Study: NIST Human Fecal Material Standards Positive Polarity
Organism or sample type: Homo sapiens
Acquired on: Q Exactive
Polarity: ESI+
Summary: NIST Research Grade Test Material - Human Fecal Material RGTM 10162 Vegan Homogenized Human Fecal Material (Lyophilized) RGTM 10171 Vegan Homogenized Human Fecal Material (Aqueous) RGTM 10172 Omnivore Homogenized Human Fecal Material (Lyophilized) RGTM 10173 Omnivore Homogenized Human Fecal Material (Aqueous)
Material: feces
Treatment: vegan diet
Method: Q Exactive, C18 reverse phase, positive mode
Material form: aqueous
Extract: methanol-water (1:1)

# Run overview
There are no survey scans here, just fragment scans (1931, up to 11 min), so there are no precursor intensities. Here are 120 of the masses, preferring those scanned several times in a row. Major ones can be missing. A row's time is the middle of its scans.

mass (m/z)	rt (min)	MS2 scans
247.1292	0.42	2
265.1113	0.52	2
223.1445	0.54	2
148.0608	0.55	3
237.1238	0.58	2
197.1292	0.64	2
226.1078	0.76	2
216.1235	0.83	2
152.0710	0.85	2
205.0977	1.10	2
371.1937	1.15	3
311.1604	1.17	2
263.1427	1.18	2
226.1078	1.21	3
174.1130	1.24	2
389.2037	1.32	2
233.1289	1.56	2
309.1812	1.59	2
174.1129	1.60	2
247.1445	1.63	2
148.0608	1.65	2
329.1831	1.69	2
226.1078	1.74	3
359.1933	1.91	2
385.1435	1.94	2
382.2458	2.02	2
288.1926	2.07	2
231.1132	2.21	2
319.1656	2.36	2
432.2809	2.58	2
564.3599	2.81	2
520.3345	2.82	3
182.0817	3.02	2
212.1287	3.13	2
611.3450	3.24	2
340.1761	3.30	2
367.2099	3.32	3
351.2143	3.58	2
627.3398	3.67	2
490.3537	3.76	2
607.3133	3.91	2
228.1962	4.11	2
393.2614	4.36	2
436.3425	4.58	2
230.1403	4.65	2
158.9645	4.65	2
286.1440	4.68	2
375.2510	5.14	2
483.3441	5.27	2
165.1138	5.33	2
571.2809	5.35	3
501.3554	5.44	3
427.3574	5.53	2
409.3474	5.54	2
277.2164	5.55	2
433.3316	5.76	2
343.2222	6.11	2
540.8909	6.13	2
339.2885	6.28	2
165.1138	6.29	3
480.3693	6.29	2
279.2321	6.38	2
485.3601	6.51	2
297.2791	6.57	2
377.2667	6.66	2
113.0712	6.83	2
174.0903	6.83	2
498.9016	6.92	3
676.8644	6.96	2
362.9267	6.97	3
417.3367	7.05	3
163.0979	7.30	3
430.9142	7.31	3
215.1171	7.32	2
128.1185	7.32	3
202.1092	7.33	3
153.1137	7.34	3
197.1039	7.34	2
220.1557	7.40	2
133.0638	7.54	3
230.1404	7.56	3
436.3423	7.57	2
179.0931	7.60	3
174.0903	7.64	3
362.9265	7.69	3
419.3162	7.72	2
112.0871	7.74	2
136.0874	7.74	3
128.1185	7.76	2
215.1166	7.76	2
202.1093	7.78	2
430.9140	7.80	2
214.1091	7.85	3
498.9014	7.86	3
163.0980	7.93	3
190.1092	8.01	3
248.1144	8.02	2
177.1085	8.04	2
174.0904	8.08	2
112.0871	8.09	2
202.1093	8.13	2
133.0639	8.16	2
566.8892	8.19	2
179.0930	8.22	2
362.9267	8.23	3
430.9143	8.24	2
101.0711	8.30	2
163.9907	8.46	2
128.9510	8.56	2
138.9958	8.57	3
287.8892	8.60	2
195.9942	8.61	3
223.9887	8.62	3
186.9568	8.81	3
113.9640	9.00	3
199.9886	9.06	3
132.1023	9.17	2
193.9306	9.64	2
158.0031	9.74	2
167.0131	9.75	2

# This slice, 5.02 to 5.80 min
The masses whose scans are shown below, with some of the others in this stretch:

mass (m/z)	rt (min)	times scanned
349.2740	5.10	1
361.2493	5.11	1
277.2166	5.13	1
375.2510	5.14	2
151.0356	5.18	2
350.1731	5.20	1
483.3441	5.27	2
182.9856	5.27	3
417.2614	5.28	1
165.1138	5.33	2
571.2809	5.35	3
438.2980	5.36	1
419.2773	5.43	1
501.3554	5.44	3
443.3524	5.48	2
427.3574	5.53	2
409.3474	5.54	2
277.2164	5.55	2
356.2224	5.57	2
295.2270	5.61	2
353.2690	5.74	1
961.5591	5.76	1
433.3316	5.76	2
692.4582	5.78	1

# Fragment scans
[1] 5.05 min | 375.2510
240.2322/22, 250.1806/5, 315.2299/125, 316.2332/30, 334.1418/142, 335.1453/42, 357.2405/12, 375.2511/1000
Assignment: Ion C21H36NaO4+, likely [M+Na]+ of C21H36O4; structure open.

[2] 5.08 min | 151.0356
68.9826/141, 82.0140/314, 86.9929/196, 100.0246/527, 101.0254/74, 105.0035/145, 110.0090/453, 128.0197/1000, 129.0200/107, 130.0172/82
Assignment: Likely magnesium adduct ion: MgC5H7N2O2+.

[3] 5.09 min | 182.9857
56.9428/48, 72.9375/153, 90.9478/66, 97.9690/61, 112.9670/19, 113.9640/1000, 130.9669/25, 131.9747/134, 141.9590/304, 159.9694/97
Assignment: Likely inorganic or metal-containing ion.

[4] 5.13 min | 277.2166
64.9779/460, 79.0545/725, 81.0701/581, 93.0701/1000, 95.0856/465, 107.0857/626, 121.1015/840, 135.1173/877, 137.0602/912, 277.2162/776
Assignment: Ion formula C18H29O2+; adduct and structure open. Class: Fatty Acyls.
Annotated peaks: 79.0545 = C6H7+ | 81.0701 = C6H9+ | 93.0701 = C7H9+ | 95.0856 = C7H11+ | 107.0857 = C8H11+ | 121.1015 = C9H13+ | 135.1173 = C10H15+ | 137.0602 = C8H9O2+ | 277.2162 = C18H29O2+ precursor

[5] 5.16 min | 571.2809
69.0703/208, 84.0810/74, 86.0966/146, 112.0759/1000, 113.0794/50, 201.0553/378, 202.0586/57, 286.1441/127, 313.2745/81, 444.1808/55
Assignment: Ion C34H39N2O6+, likely [M+H]+ of C34H38N2O6; structure open. Class: Benzodioxoles.
Ranked candidates for C34H38N2O6 [M+H]+: O=C(C=CC1C(c2ccc3c(c2)OCO3)C(C=CC(=O)N2CCCCC2)C1c1ccc2c(c1)OCO2)N1CCCCC1, p=0.15 | Pipercyclobutanamide A(rel), O=C(C=CC1C(C=Cc2ccc3c(c2)OCO3)C(C(=O)N2CCCCC2)C1c1ccc2c(c1)OCO2)N1CCCCC1, p=0.11 | O=C(C=CC1C(c2ccc3c(c2)OCO3)C=CC(C(=O)N2CCCCC2)C1c1ccc2c(c1)OCO2)N1CCCCC1, p=0.09 | O=C(C1C(C=Cc2ccc3c(c2)OCO3)C(C=Cc2ccc3c(c2)OCO3)C1C(=O)N1CCCCC1)N1CCCCC1, p=0.04 | O=C(C1C=CC(c2ccc3c(c2)OCO3)C(C=Cc2ccc3c(c2)OCO3)C1C(=O)N1CCCCC1)N1CCCCC1, p=0.03 | not listed, p=0.58
Annotated peaks: 69.0703 = C5H9+ | 84.0810 = C5H10N+ | 86.0966 = C5H12N+ | 112.0759 = C6H10NO+ | 201.0553 = C12H9O3+ | 286.1441 = C17H20NO3+ | 444.1808 = C27H26NO5+

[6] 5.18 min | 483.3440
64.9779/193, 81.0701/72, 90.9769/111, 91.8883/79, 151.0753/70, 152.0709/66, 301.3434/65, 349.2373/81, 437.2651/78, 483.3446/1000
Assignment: Best ion formula, uncertain: C29H48NaO4+. This ion alone may not settle the call.

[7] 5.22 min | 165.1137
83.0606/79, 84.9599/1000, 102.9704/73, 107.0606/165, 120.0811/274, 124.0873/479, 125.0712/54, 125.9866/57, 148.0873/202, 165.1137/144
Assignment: Ion formula C8H13N4+; adduct and structure open.

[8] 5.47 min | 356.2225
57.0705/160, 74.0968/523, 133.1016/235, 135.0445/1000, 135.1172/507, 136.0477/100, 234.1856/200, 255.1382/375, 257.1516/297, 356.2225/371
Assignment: Ion formula C22H30NO3+; adduct and structure open. Class: Benzodioxoles.
Annotated peaks: 57.0705 = C4H9+ | 74.0968 = C4H12N+ | 133.1016 = C10H13+ | 135.0445 = C8H7O2+ | 135.1172 = C10H15+ | 234.1856 = C15H24NO+ | 255.1382 = C17H19O2+ | 356.2225 = C22H30NO3+ precursor

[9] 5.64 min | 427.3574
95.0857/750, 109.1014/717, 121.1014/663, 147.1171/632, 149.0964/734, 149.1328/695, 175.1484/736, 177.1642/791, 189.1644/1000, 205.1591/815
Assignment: Ion formula C29H47O2+; adduct and structure open. Class: Prenol lipids.
Annotated peaks: 95.0857 = C7H11+ | 109.1014 = C8H13+ | 121.1014 = C9H13+ | 147.1171 = C11H15+ | 149.0964 = C10H13O+ | 149.1328 = C11H17+ | 175.1484 = C13H19+ | 177.1642 = C13H21+ | 189.1644 = C14H21+ | 205.1591 = C14H21O+

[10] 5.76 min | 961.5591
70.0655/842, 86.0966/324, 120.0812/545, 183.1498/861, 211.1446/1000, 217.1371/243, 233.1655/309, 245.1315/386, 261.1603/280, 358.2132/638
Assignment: Ion C51H77N8O8S+, likely [M+H]+ of C51H76N8O8S; structure open. Class: Carboxylic acids and derivatives.
Annotated peaks: 70.0655 = C4H8N+ | 86.0966 = C5H12N+ | 120.0812 = C8H10N+ | 183.1498 = C10H19N2O+ | 217.1371 = C10H21N2OS+ | 233.1655 = C14H21N2O+

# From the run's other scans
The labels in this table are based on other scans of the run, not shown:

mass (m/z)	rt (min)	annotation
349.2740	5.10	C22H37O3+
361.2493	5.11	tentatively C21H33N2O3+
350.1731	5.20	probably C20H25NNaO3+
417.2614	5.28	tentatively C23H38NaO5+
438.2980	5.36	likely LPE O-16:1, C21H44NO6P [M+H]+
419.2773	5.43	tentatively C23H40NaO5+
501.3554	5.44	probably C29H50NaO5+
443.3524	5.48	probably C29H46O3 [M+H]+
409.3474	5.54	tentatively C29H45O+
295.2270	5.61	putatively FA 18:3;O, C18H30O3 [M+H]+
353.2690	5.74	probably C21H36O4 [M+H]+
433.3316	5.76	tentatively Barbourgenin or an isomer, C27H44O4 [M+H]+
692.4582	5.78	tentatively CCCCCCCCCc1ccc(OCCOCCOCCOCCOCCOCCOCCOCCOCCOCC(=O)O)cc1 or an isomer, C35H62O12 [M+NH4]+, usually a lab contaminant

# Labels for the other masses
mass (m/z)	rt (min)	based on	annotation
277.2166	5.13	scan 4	C18H29O2+
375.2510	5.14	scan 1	probably C21H36O4 [M+Na]+
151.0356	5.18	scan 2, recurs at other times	probably a magnesium adduct ion (perhaps background, or a peak's tail)
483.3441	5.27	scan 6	tentatively C29H48NaO4+
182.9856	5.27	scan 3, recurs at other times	probably an inorganic or metal-containing ion (perhaps background, or a peak's tail)
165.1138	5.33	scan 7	probably C8H13N4+
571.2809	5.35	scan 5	probably C34H38N2O6 [M+H]+
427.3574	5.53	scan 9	C29H47O2+
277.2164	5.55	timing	probably [M+H-H2O]+ of the molecule that gives 295.2270 (putatively FA 18:3;O)
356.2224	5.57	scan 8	C22H30NO3+
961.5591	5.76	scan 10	probably C51H76N8O8S [M+H]+

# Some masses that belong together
- At 5.61 min, 2 masses probably come from one molecule, putatively FA 18:3;O (C18H30O3): 295.2270 [M+H]+ and 277.2164 [M+H-H2O]+.